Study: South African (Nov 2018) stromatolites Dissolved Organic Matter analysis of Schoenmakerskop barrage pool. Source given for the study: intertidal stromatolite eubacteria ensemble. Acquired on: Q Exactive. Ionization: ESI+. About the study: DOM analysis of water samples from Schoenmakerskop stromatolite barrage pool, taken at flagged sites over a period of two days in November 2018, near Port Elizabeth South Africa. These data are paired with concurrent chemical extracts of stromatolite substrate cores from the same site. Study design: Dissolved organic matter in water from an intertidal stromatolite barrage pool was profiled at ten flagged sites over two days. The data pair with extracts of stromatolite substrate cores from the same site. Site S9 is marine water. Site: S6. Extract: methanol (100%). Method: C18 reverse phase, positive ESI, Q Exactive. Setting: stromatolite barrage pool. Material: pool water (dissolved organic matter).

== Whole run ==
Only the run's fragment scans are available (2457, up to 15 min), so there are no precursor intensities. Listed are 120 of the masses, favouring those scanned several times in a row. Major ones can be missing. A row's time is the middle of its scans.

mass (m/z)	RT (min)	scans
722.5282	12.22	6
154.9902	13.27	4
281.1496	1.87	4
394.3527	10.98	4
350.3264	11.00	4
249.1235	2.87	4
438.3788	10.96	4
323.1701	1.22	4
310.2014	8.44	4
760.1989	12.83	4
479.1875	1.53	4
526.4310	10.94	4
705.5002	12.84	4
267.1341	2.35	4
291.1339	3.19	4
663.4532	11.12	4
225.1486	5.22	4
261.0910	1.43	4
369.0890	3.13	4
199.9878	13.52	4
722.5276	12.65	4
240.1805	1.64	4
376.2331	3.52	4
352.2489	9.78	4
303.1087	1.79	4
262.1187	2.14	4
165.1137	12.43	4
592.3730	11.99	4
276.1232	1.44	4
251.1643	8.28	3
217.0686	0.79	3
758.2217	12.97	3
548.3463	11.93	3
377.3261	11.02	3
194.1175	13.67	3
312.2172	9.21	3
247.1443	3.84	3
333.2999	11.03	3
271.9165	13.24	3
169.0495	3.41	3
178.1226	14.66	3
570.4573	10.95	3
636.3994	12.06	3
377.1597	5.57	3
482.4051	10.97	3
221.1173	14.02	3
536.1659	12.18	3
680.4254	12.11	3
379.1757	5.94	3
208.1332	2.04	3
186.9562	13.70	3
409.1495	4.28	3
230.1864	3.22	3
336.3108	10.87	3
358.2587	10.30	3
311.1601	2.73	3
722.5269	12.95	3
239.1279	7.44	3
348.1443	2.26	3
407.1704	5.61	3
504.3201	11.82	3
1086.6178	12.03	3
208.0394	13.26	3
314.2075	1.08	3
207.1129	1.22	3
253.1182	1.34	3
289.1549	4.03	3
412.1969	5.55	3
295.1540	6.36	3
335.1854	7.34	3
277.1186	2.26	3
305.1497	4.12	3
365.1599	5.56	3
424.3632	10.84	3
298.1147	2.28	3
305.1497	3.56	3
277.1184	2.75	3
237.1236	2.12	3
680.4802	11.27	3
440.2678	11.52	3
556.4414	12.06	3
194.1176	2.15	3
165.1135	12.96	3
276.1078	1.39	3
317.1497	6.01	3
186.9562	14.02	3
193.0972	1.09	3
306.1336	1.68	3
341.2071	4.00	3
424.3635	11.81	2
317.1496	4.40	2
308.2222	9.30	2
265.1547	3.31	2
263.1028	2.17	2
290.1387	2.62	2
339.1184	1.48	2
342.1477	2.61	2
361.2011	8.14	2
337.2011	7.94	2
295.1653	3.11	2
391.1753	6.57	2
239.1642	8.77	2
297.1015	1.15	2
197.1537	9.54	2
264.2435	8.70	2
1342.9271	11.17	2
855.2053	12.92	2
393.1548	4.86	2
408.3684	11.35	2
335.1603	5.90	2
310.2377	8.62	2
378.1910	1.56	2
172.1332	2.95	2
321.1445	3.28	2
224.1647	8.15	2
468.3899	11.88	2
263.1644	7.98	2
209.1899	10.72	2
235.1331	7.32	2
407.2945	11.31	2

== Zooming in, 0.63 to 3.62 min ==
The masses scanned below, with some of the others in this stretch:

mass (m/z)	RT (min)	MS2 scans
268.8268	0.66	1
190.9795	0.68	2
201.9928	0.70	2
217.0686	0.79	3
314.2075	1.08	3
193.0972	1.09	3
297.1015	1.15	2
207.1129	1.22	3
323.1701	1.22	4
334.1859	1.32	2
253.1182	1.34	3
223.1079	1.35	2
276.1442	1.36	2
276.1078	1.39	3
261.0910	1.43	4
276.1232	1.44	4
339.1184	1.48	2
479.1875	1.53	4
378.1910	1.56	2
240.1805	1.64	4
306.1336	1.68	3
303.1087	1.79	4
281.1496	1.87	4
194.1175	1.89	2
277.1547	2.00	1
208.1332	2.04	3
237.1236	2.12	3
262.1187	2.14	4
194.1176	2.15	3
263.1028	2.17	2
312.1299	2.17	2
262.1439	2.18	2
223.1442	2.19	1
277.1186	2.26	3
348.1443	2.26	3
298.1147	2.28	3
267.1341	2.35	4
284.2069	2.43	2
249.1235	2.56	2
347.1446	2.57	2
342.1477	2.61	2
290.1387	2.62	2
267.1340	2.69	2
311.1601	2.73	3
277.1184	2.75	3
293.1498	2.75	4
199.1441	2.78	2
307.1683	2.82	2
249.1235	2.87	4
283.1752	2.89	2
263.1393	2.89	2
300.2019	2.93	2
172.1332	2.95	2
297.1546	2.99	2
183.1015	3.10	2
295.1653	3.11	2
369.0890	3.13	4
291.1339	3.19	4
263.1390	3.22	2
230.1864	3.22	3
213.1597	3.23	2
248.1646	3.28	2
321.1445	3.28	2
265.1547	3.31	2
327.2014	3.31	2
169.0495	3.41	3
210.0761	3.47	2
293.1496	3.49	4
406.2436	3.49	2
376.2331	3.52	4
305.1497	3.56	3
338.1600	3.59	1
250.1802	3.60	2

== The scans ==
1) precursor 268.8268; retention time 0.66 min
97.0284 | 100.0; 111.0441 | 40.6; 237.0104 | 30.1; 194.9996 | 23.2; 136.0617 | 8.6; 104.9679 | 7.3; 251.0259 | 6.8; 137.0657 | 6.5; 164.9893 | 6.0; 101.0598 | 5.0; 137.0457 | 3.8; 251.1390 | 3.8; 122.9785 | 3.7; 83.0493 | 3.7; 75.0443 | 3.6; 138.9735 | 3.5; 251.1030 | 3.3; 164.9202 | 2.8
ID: No confident formula. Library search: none.

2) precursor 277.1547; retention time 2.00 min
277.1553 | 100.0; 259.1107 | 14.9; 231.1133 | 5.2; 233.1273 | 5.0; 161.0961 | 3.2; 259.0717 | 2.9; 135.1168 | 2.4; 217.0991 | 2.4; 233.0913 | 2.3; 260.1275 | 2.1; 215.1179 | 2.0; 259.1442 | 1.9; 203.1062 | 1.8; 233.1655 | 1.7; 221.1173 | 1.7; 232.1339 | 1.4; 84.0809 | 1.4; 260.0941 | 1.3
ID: Ion formula C15H21N2O3+; adduct and structure open. This ion alone may not settle the call.

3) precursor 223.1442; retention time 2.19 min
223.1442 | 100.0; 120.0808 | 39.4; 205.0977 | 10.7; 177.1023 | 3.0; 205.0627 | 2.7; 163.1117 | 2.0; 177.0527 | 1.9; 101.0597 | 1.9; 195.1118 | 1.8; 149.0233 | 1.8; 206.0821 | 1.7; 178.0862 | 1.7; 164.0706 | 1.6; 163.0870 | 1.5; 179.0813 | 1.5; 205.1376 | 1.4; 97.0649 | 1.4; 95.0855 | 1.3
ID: Ion formula probably C12H19N2O2+. Confidence 0.79.
Annotated peaks: 223.1442 C12H19N2O2+ (precursor); 195.1118 C10H15N2O2+ (loss of C2H4); 178.0862 C10H12NO2+ (loss of C2H7N); 177.1023 C10H13N2O+ (loss of C2H6O); 164.0706 C9H10NO2+ (loss of C3H9N); 163.1117 C11H15O+ (loss of CH4N2O); 120.0808 C8H10N+; 101.0597 C5H9O2+

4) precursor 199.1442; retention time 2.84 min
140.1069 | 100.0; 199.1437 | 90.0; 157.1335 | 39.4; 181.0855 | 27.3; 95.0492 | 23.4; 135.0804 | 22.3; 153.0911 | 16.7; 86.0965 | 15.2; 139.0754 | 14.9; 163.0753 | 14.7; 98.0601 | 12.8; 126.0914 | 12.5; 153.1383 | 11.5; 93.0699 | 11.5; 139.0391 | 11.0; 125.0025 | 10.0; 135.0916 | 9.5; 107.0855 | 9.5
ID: Ion formula C10H19N2O2+; adduct and structure open. Confidence 1.00.
Annotated peaks: 199.1437 C10H19N2O2+ (precursor); 157.1335 C8H17N2O+ (loss of C2H2O); 153.1383 C9H17N2+ (loss of CH2O2); 153.0911 C9H13O2+ (loss of CH6N2); 140.1069 C8H14NO+ (loss of C2H5NO); 139.0754 C8H11O2+ (loss of C2H8N2); 126.0914 C7H12NO+ (loss of C3H7NO); 107.0855 C8H11+ (loss of C2H8N2O2); 98.0601 C5H8NO+; 95.0492 C6H7O+; 93.0699 C7H9+; 86.0965 C5H12N+

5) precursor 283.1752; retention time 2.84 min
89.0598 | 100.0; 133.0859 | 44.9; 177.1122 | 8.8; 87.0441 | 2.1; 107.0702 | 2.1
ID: [M+H]+ of Hexaethylene glycol (C12H26O7); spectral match. OCCOCCOCCOCCOCCOCCO No standard was run, so an isomer is possible. Class: Organic oxygen compounds / Organooxygen compounds.
Annotated peaks: 177.1122 C8H17O4+ (piece *CCOCCOCCOCCO); 133.0859 C6H13O3+ (piece *CCOCCOCCO); 89.0598 C4H9O2+ (piece *CCOCCO); 87.0441 C4H7O2+

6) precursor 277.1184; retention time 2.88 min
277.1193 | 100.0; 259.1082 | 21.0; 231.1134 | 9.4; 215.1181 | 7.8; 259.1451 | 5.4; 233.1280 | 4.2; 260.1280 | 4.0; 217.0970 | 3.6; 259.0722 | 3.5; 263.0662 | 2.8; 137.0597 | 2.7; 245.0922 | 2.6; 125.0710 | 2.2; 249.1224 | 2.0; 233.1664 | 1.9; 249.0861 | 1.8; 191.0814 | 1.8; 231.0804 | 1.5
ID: Ion formula C14H17N2O4+; adduct and structure open. Confidence 0.99.
Annotated peaks: 277.1193 C14H17N2O4+ (precursor); 259.1082 C14H15N2O3+ (loss of H2O); 249.1224 C13H17N2O3+ (loss of CO); 249.0861 C12H13N2O4+ (loss of C2H4); 245.0922 C13H13N2O3+ (loss of CH4O); 233.1280 C13H17N2O2+ (loss of CO2); 231.1134 C13H15N2O2+ (loss of CH2O2); 217.0970 C12H13N2O2+ (loss of C2H4O2); 215.1181 C13H15N2O+ (loss of CH2O3); 191.0814 C10H11N2O2+ (loss of C4H6O2); 137.0597 C8H9O2+; 125.0710 C6H9N2O+

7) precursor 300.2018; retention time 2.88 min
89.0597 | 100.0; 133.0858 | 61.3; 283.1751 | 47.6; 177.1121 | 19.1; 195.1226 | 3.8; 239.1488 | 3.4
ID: Comes out with scan 5, and the two masses fit one molecule, C12H26O7, as [M+H]+ there and [M+NH4]+ here. Best structure, with high confidence: Hexaethylene glycol, OCCOCCOCCOCCOCCOCCO (C12H26O7, [M+NH4]+). Confidence 0.95. Likely class: Organooxygen compounds.
Chance of each structure for C12H26O7 [M+NH4]+: 0.95 Hexaethylene glycol, OCCOCCOCCOCCOCCOCCO; 0.05 other
Annotated peaks: 283.1751 C12H27O7+ (loss of NH3); 133.0858 C6H13O3+ (piece *CCOCCOCCO); 89.0597 C4H9O2+ (piece *CCOCCO)

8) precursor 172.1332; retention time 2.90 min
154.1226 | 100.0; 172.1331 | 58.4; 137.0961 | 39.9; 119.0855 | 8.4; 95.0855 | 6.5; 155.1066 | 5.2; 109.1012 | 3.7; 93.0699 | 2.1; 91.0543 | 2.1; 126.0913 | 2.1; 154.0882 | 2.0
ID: Neutral formula C9H17NO2 ([M+H]+); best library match gabapentin, SMILES NCC1(CC(=O)O)CCCCC1. (Carboxylic acids and derivatives).
Annotated peaks: 172.1331 C9H18NO2+ (precursor); 155.1066 C9H15O2+ (loss of NH3); 154.1226 C9H16NO+ (loss of H2O); 137.0961 C9H13O+ (loss of H2O + NH3); 119.0855 C9H11+ (loss of 2 H2O + NH3); 109.1012 C8H13+ (loss of CH5NO2); 95.0855 C7H11+ (loss of C2H7NO2); 93.0699 C7H9+; 91.0543 C7H7+

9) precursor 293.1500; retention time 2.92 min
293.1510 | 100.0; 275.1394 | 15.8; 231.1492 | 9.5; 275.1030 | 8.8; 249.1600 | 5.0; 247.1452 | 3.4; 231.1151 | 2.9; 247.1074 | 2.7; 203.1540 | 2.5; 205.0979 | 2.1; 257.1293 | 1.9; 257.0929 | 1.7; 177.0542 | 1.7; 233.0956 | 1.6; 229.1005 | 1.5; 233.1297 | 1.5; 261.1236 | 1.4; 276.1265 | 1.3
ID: Ion formula C15H21N2O4+; adduct and structure open. Confidence 1.00.
Annotated peaks: 293.1510 C15H21N2O4+ (precursor); 275.1394 C15H19N2O3+ (loss of H2O); 261.1236 C14H17N2O3+ (loss of CH4O); 249.1600 C14H21N2O2+ (loss of CO2); 247.1074 C13H15N2O3+ (loss of C2H6O); 231.1492 C14H19N2O+ (loss of CH2O3); 205.0979 C11H13N2O2+ (loss of C4H8O2); 203.1540 C13H19N2+ (loss of C2H2O4); 177.0542 C10H9O3+

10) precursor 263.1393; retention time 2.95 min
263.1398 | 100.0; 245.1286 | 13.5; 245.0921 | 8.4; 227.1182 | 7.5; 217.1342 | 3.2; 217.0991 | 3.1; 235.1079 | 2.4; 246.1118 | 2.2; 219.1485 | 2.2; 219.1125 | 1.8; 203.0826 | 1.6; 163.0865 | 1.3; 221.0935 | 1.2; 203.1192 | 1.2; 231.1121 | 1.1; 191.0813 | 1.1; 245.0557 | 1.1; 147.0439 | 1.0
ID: Ion formula C14H19N2O3+; adduct and structure open. Confidence 0.99.
Annotated peaks: 263.1398 C14H19N2O3+ (precursor); 246.1118 C14H16NO3+ (loss of NH3); 245.1286 C14H17N2O2+ (loss of H2O); 235.1079 C12H15N2O3+ (loss of C2H4); 231.1121 C13H15N2O2+ (loss of CH4O); 227.1182 C14H15N2O+ (loss of 2 H2O); 219.1485 C13H19N2O+ (loss of CO2); 219.1125 C12H15N2O2+ (loss of C2H4O); 217.1342 C13H17N2O+ (loss of CH2O2); 191.0813 C10H11N2O2+ (loss of C4H8O); 163.0865 C9H11N2O+; 147.0439 C9H7O2+

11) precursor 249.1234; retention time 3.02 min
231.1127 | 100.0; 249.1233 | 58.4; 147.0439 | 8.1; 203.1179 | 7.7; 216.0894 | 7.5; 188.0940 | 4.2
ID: Ion C13H17N2O3+, likely [M+H]+ of C13H16N2O3; structure open. Confidence 0.95.
Annotated peaks: 249.1233 C13H17N2O3+ (precursor); 231.1127 C13H15N2O2+ (loss of H2O); 203.1179 C12H15N2O+ (loss of CH2O2); 147.0439 C9H7O2+

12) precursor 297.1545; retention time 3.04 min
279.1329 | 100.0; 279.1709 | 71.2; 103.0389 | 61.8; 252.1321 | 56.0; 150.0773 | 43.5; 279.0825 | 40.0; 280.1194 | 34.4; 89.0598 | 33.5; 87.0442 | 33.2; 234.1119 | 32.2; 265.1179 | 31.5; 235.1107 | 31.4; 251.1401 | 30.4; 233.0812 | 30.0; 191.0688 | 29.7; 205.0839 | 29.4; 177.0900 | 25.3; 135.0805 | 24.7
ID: Neutral losses: CH3NO to 252.1321. By mass alone: 150.0773 C6H8N5+, 103.0389 C4H7O3+, 89.0598 C4H9O2+, 87.0442 C4H7O2+. No confident formula. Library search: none.

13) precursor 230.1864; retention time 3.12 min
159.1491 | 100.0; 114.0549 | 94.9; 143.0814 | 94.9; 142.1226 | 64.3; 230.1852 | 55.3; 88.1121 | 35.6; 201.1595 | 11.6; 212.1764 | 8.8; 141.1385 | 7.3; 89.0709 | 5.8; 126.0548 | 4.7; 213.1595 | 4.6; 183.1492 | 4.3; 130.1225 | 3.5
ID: Ion C11H24N3O2+, likely [M+H]+ of C11H23N3O2; structure open. Confidence 0.99. Likely class: Carboxylic acids and derivatives.
Annotated peaks: 230.1852 C11H24N3O2+ (precursor); 213.1595 C11H21N2O2+ (loss of NH3); 212.1764 C11H22N3O+ (loss of H2O); 201.1595 C10H21N2O2+ (loss of CH3N); 183.1492 C10H19N2O+ (loss of CH5NO); 159.1491 C8H19N2O+ (loss of C3H5NO); 143.0814 C6H11N2O2+ (loss of C5H13N); 142.1226 C8H16NO+ (loss of C3H8N2O); 141.1385 C8H17N2+ (loss of C3H7NO2); 126.0548 C6H8NO2+; 114.0549 C5H8NO2+; 89.0709 C3H9N2O+; 88.1121 C5H14N+

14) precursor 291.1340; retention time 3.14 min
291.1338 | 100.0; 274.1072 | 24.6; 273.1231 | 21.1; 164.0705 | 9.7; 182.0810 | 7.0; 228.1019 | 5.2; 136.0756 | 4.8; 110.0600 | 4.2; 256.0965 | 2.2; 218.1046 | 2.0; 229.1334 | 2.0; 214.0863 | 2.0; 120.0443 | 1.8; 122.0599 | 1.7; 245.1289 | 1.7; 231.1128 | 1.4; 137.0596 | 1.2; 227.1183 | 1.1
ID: Ion formula C15H19N2O4+; adduct and structure open. Confidence 0.99.
Annotated peaks: 291.1338 C15H19N2O4+ (precursor); 274.1072 C15H16NO4+ (loss of NH3); 273.1231 C15H17N2O3+ (loss of H2O); 256.0965 C15H14NO3+ (loss of H2O + NH3); 245.1289 C14H17N2O2+ (loss of CH2O2); 231.1128 C13H15N2O2+ (loss of C2H4O2); 229.1334 C14H17N2O+ (loss of CH2O3); 228.1019 C14H14NO2+ (loss of CH5NO2); 227.1183 C14H15N2O+ (loss of CH2O2 + H2O); 214.0863 C13H12NO2+ (loss of C2H7NO2); 182.0810 C9H12NO3+; 164.0705 C9H10NO2+; 137.0596 C8H9O2+; 136.0756 C8H10NO+; 122.0599 C7H8NO+; 120.0443 C7H6NO+; 110.0600 C6H8NO+

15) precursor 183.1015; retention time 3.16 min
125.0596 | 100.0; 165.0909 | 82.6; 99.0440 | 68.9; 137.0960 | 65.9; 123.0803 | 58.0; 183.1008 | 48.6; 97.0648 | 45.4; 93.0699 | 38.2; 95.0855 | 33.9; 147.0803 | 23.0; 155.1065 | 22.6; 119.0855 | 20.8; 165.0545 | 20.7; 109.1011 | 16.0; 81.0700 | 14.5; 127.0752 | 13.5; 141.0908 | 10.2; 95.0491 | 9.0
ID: Ion formula C10H15O3+; adduct and structure open. Confidence 1.00.
Annotated peaks: 183.1008 C10H15O3+ (precursor); 165.0909 C10H13O2+ (loss of H2O); 155.1065 C9H15O2+ (loss of CO); 147.0803 C10H11O+ (loss of 2 H2O); 141.0908 C8H13O2+ (loss of C2H2O); 137.0960 C9H13O+ (loss of CH2O2); 127.0752 C7H11O2+ (loss of C3H4O); 125.0596 C7H9O2+ (loss of C3H6O); 119.0855 C9H11+ (loss of CH2O2 + H2O); 109.1011 C8H13+ (loss of C2H2O3); 99.0440 C5H7O2+ (loss of C5H8O); 97.0648 C6H9O+ (loss of C4H6O2); 95.0855 C7H11+ (loss of C3H4O3); 95.0491 C6H7O+ (loss of C4H8O2); 93.0699 C7H9+ (loss of C3H6O3); 81.0700 C6H9+

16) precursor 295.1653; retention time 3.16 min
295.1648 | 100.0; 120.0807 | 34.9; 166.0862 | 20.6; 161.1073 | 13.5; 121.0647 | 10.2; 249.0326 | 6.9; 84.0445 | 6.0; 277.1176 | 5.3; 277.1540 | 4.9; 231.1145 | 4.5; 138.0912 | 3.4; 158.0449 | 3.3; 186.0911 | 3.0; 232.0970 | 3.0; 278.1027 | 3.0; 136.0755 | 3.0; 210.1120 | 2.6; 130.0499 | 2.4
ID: Ion formula C15H23N2O4+; adduct and structure open. Confidence 0.99.
Annotated peaks: 295.1648 C15H23N2O4+ (precursor); 277.1540 C15H21N2O3+ (loss of H2O); 232.0970 C13H14NO3+; 210.1120 C11H16NO3+ (loss of C4H7NO); 186.0911 C12H12NO+; 166.0862 C9H12NO2+; 161.1073 C10H13N2+; 158.0449 C6H8NO4+; 138.0912 C8H12NO+; 136.0755 C8H10NO+; 130.0499 C5H8NO3+; 121.0647 C8H9O+; 120.0807 C8H10N+; 84.0445 C4H6NO+

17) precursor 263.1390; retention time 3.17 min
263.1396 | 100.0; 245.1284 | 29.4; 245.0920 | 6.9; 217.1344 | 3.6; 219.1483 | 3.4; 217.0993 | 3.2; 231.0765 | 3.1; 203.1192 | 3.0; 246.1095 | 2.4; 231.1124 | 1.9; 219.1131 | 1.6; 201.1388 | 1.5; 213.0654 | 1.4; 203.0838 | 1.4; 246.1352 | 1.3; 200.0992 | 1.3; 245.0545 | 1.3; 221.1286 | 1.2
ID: Ion formula C14H19N2O3+; adduct and structure open. Confidence 0.99.
Annotated peaks: 263.1396 C14H19N2O3+ (precursor); 245.1284 C14H17N2O2+ (loss of H2O); 231.1124 C13H15N2O2+ (loss of CH4O); 221.1286 C12H17N2O2+ (loss of C2H2O); 219.1483 C13H19N2O+ (loss of CO2); 219.1131 C12H15N2O2+ (loss of C2H4O); 217.1344 C13H17N2O+ (loss of CH2O2); 201.1388 C13H17N2+ (loss of CH2O3)

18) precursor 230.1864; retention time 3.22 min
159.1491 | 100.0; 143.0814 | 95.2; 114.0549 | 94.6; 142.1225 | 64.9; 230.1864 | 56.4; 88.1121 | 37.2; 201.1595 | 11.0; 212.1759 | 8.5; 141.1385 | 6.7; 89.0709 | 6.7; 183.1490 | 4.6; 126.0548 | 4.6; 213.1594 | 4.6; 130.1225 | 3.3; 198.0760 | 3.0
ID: Ion C11H24N3O2+, likely [M+H]+ of C11H23N3O2; structure open. Confidence 0.99. Likely class: Carboxylic acids and derivatives.
Annotated peaks: 230.1864 C11H24N3O2+ (precursor); 213.1594 C11H21N2O2+ (loss of NH3); 212.1759 C11H22N3O+ (loss of H2O); 201.1595 C10H21N2O2+ (loss of CH3N); 183.1490 C10H19N2O+ (loss of CH5NO); 159.1491 C8H19N2O+ (loss of C3H5NO); 143.0814 C6H11N2O2+ (loss of C5H13N); 142.1225 C8H16NO+ (loss of C3H8N2O); 141.1385 C8H17N2+ (loss of C3H7NO2); 126.0548 C6H8NO2+; 114.0549 C5H8NO2+; 89.0709 C3H9N2O+; 88.1121 C5H14N+

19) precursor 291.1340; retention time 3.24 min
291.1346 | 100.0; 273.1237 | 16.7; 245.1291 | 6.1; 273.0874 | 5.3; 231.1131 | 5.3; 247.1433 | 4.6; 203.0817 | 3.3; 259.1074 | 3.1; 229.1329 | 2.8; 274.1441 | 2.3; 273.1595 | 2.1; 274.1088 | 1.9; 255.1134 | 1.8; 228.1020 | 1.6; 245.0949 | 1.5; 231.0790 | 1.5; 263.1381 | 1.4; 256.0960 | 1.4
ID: Ion formula C15H19N2O4+; adduct and structure open. Confidence 0.98.
Annotated peaks: 291.1346 C15H19N2O4+ (precursor); 273.1237 C15H17N2O3+ (loss of H2O); 263.1381 C14H19N2O3+ (loss of CO); 259.1074 C14H15N2O3+ (loss of CH4O); 256.0960 C15H14NO3+ (loss of H2O + NH3); 255.1134 C15H15N2O2+ (loss of 2 H2O); 247.1433 C14H19N2O2+ (loss of CO2); 245.1291 C14H17N2O2+ (loss of CH2O2); 231.1131 C13H15N2O2+ (loss of C2H4O2); 229.1329 C14H17N2O+ (loss of CH2O3); 228.1020 C14H14NO2+ (loss of CH5NO2); 203.0817 C11H11N2O2+ (loss of C4H8O2)

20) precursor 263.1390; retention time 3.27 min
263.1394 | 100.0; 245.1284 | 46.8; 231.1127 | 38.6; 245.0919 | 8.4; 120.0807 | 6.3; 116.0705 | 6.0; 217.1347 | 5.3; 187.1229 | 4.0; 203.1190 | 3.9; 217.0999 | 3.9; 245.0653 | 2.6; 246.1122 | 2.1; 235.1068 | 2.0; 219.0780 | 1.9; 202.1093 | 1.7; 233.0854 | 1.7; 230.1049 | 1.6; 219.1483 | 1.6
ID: Ion C14H19N2O3+, likely [M+H]+ of C14H18N2O3; structure open. Confidence 0.75.
Annotated peaks: 263.1394 C14H19N2O3+ (precursor); 246.1122 C14H16NO3+ (loss of NH3); 245.1284 C14H17N2O2+ (loss of H2O); 235.1068 C12H15N2O3+ (loss of C2H4); 231.1127 C13H15N2O2+ (loss of CH4O); 187.1229 C12H15N2+ (loss of C2H4O3); 120.0807 C8H10N+; 116.0705 C5H10NO2+

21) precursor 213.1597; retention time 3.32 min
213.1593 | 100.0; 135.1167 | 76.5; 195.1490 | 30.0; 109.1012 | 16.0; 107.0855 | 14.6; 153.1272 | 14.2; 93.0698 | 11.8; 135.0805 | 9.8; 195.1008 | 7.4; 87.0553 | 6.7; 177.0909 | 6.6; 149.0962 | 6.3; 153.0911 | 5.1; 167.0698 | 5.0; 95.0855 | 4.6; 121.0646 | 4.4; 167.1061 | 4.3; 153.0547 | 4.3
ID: Comes out with scan 13, and the two masses fit one molecule, C11H23N3O2, as [M+H]+ there and [M+H-NH3]+ here. So this ion is probably C11H21N2O2+.
Annotated peaks: 213.1593 C11H21N2O2+ (precursor); 195.1490 C11H19N2O+ (loss of H2O); 167.1061 C10H15O2+ (loss of CH6N2); 153.1272 C10H17O+ (loss of CH4N2O); 153.0911 C9H13O2+ (loss of C2H8N2); 149.0962 C10H13O+; 135.1167 C10H15+ (loss of CH6N2O2); 121.0646 C8H9O+; 109.1012 C8H13+; 107.0855 C8H11+; 95.0855 C7H11+; 93.0698 C7H9+; 87.0553 C3H7N2O+

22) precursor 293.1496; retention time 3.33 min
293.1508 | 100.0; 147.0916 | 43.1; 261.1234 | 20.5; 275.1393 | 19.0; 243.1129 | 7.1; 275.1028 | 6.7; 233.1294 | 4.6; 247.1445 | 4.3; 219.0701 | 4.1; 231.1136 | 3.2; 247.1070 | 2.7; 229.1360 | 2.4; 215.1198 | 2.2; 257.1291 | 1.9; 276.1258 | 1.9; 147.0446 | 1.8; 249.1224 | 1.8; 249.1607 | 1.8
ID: Ion formula C15H21N2O4+; adduct and structure open. Confidence 0.98.
Annotated peaks: 293.1508 C15H21N2O4+ (precursor); 275.1393 C15H19N2O3+ (loss of H2O); 261.1234 C14H17N2O3+ (loss of CH4O); 257.1291 C15H17N2O2+ (loss of 2 H2O); 249.1224 C13H17N2O3+ (loss of C2H4O); 247.1445 C14H19N2O2+ (loss of CH2O2); 247.1070 C13H15N2O3+ (loss of C2H6O); 243.1129 C14H15N2O2+; 231.1136 C13H15N2O2+ (loss of C2H6O2); 147.0916 C9H11N2+; 147.0446 C9H7O2+

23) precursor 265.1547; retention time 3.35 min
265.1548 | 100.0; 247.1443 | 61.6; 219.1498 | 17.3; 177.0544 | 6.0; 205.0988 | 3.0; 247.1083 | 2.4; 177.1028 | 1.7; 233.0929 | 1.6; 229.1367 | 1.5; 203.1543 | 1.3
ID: Ion formula C14H21N2O3+; adduct and structure open. Confidence 1.00.
Chance of each structure for C14H20N2O3 [M+H]+: 0.05 CC(C)C(NC(=O)CNCc1ccccc1)C(=O)O; 0.04 Phenylalanylvaline, CC(C)C(NC(=O)C(N)Cc1ccccc1)C(=O)O; 0.04 Valylphenylalanine, CC(C)C(N)C(=O)NC(Cc1ccccc1)C(=O)O; 0.87 other
Annotated peaks: 265.1548 C14H21N2O3+ (precursor); 247.1443 C14H19N2O2+ (loss of H2O); 219.1498 C13H19N2O+ (loss of CH2O2); 177.0544 C10H9O3+ (loss of C4H12N2)

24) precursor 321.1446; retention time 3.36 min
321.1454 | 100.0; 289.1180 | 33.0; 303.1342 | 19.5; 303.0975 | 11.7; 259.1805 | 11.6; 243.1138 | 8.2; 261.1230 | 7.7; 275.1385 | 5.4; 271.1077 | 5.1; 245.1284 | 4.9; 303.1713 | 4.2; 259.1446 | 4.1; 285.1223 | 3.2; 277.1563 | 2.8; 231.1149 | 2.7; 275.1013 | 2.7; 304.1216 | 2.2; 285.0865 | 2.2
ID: Ion formula C16H21N2O5+; adduct and structure open. Confidence 1.00.
Annotated peaks: 321.1454 C16H21N2O5+ (precursor); 303.1342 C16H19N2O4+ (loss of H2O); 289.1180 C15H17N2O4+ (loss of CH4O); 285.1223 C16H17N2O3+ (loss of 2 H2O); 275.1385 C15H19N2O3+ (loss of CH2O2); 271.1077 C15H15N2O3+; 261.1230 C14H17N2O3+ (loss of C2H4O2); 259.1446 C15H19N2O2+ (loss of CH2O3); 245.1284 C14H17N2O2+ (loss of C2H4O3)

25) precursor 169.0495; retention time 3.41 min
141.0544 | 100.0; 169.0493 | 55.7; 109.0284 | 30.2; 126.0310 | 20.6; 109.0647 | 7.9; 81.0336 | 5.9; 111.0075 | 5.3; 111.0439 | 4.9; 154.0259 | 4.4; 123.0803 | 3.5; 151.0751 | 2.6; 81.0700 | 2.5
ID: Ion C8H9O4+, likely [M+H]+ of C8H8O4; structure open. Confidence 0.84.
Annotated peaks: 169.0493 C8H9O4+ (precursor); 141.0544 C7H9O3+ (loss of CO); 126.0310 C6H6O3+•; 111.0439 C6H7O2+ (loss of C2H2O2); 111.0075 C5H3O3+ (loss of C3H6O); 109.0284 C6H5O2+ (loss of C2H4O2); 81.0336 C5H5O+ (loss of C3H4O3)

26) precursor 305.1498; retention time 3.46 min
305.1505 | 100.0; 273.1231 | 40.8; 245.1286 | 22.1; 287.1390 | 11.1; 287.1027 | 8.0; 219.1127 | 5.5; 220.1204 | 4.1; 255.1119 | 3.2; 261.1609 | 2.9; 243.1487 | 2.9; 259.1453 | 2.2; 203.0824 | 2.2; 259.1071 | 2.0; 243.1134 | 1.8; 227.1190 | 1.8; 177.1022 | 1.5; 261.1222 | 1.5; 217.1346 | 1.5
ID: Ion formula C16H21N2O4+; adduct and structure open. Confidence 0.99.
Annotated peaks: 305.1505 C16H21N2O4+ (precursor); 287.1390 C16H19N2O3+ (loss of H2O); 273.1231 C15H17N2O3+ (loss of CH4O); 259.1071 C14H15N2O3+ (loss of C2H6O); 255.1119 C15H15N2O2+; 245.1286 C14H17N2O2+ (loss of C2H4O2); 243.1487 C15H19N2O+ (loss of CH2O3); 243.1134 C14H15N2O2+ (loss of C2H6O2); 220.1204 C12H16N2O2+•; 219.1127 C12H15N2O2+ (loss of C4H6O2); 203.0824 C11H11N2O2+

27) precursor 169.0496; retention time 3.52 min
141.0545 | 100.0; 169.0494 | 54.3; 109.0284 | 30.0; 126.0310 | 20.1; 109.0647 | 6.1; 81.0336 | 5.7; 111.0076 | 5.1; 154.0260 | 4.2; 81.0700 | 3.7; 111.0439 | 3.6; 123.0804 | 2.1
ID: Ion C8H9O4+, likely [M+H]+ of C8H8O4; structure open. Confidence 0.84.
Annotated peaks: 169.0494 C8H9O4+ (precursor); 141.0545 C7H9O3+ (loss of CO); 126.0310 C6H6O3+•; 111.0076 C5H3O3+ (loss of C3H6O); 109.0284 C6H5O2+ (loss of C2H4O2); 81.0336 C5H5O+ (loss of C3H4O3)

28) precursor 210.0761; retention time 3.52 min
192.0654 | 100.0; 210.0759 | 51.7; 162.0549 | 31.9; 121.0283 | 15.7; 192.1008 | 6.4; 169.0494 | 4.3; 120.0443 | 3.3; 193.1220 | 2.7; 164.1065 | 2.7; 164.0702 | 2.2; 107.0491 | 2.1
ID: Ion C10H12NO4+, likely [M+H]+ of C10H11NO4; structure open. Confidence 0.77.
Annotated peaks: 210.0759 C10H12NO4+ (precursor); 192.0654 C10H10NO3+ (loss of H2O); 169.0494 C8H9O4+ (loss of C2H3N); 162.0549 C9H8NO2+ (loss of CH4O2); 121.0283 C7H5O2+ (loss of C3H7NO2)

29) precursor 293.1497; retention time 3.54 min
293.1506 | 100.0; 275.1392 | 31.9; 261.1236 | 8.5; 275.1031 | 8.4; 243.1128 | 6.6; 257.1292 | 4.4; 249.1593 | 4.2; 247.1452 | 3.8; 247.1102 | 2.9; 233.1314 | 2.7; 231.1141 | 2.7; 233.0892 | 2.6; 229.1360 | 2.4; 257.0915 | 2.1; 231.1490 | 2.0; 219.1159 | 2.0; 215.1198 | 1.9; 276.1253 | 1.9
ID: Ion formula C15H21N2O4+; adduct and structure open. Confidence 1.00.
Annotated peaks: 293.1506 C15H21N2O4+ (precursor); 275.1392 C15H19N2O3+ (loss of H2O); 261.1236 C14H17N2O3+ (loss of CH4O); 257.1292 C15H17N2O2+ (loss of 2 H2O); 249.1593 C14H21N2O2+ (loss of CO2); 243.1128 C14H15N2O2+; 231.1490 C14H19N2O+ (loss of CH2O3)

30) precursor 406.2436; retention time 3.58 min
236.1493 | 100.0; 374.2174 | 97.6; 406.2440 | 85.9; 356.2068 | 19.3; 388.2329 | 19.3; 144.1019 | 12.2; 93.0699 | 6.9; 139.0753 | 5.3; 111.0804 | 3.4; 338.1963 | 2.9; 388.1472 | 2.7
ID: Ion formula probably C19H36NO8+. Confidence 0.88. Likely class: Fatty Acyls.
Annotated peaks: 406.2440 C19H36NO8+ (precursor); 388.2329 C19H34NO7+ (loss of H2O); 374.2174 C18H32NO7+ (loss of CH4O); 356.2068 C18H30NO6+; 236.1493 C10H22NO5+; 144.1019 C7H14NO2+; 139.0753 C8H11O2+; 93.0699 C7H9+

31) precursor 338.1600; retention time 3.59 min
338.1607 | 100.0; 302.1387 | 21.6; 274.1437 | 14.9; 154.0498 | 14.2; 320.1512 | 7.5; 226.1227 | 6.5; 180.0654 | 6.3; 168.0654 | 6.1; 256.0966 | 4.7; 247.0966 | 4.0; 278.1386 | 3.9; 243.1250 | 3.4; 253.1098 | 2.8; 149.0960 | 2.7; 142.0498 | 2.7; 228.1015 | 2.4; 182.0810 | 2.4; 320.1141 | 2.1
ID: Ion C17H24NO6+, likely [M+H]+ of C17H23NO6; structure open. Confidence 0.88.
Annotated peaks: 338.1607 C17H24NO6+ (precursor); 302.1387 C17H20NO4+ (loss of 2 H2O); 278.1386 C15H20NO4+ (loss of C2H4O2); 274.1437 C16H20NO3+ (loss of CH2O2 + H2O); 256.0966 C15H14NO3+; 253.1098 C16H15NO2+•; 247.0966 C14H15O4+ (loss of C3H9NO2); 243.1250 C15H17NO2+•; 228.1015 C14H14NO2+; 226.1227 C15H16NO+; 182.0810 C9H12NO3+; 180.0654 C9H10NO3+; 168.0654 C8H10NO3+; 154.0498 C7H8NO3+; 149.0960 C10H13O+; 142.0498 C6H8NO3+

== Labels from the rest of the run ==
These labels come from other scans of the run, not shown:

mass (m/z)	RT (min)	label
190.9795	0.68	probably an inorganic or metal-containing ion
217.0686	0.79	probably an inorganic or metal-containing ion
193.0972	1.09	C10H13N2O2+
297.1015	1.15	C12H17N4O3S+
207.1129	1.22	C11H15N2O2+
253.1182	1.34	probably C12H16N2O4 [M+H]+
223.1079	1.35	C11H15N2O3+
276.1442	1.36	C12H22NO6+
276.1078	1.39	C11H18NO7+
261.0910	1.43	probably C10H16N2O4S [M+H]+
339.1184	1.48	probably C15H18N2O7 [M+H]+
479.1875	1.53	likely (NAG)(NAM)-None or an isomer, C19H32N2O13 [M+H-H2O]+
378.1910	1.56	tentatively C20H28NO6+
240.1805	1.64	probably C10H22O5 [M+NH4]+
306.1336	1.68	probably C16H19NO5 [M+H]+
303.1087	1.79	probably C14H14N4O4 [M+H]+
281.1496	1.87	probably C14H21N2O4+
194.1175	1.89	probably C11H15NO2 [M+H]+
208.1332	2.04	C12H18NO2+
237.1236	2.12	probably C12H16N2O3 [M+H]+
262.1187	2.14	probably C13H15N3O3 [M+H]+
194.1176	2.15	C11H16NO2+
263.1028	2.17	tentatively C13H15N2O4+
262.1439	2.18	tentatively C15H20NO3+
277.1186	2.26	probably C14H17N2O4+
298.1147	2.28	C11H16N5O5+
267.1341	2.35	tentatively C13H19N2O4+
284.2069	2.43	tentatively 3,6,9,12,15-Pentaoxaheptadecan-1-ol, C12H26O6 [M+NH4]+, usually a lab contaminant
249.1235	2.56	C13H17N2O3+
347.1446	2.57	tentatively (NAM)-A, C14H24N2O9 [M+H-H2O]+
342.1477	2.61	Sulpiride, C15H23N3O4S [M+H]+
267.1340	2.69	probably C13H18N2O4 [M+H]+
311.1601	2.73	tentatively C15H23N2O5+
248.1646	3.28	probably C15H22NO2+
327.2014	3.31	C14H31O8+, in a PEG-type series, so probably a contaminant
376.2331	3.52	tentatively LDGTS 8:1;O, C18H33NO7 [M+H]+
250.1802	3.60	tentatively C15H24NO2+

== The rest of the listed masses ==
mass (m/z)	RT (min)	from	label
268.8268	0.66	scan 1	not assigned
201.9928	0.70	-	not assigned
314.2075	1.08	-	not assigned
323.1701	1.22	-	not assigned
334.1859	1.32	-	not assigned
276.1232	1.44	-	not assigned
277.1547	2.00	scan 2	probably C15H21N2O3+
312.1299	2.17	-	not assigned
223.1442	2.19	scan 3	tentatively C12H19N2O2+
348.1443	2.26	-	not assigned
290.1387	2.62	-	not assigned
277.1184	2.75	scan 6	C14H17N2O4+
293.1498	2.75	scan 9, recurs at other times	C15H21N2O4+ (perhaps background, or a peak's tail)
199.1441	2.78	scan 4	C10H19N2O2+
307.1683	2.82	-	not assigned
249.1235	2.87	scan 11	probably C13H16N2O3 [M+H]+
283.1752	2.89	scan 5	putatively Hexaethylene glycol, C12H26O7 [M+H]+, usually a lab contaminant
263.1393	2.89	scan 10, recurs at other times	C14H19N2O3+ (perhaps background, or a peak's tail)
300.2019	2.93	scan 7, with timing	probably [M+NH4]+ of the molecule that gives 283.1752 (putatively Hexaethylene glycol), usually a lab contaminant
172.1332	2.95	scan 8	putatively gabapentin, C9H17NO2 [M+H]+
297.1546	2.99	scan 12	not assigned
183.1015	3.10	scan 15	C10H15O3+
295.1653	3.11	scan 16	C15H23N2O4+
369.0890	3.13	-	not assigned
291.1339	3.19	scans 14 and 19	C15H19N2O4+
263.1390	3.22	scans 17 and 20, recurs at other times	probably C14H18N2O3 [M+H]+ (perhaps background, or a peak's tail)
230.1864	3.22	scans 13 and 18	probably C11H23N3O2 [M+H]+
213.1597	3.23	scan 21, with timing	probably [M+H-NH3]+ of the molecule that gives 230.1864 (C11H23N3O2)
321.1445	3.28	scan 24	C16H21N2O5+
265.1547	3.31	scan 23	C14H21N2O3+
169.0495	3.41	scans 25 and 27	probably C8H8O4 [M+H]+
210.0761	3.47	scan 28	probably C10H11NO4 [M+H]+
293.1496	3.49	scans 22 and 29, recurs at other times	C15H21N2O4+ (perhaps background, or a peak's tail)
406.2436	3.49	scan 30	tentatively C19H36NO8+
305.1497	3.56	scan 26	C16H21N2O4+
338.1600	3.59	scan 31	probably C17H23NO6 [M+H]+

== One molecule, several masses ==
- At 2.89 min, 2 masses probably come from one molecule, putatively Hexaethylene glycol (C12H26O7), usually a lab contaminant: 283.1752 [M+H]+ and 300.2019 [M+NH4]+.
- At 3.22 min, 2 masses probably come from one molecule, C11H23N3O2: 230.1864 [M+H]+ and 213.1597 [M+H-NH3]+.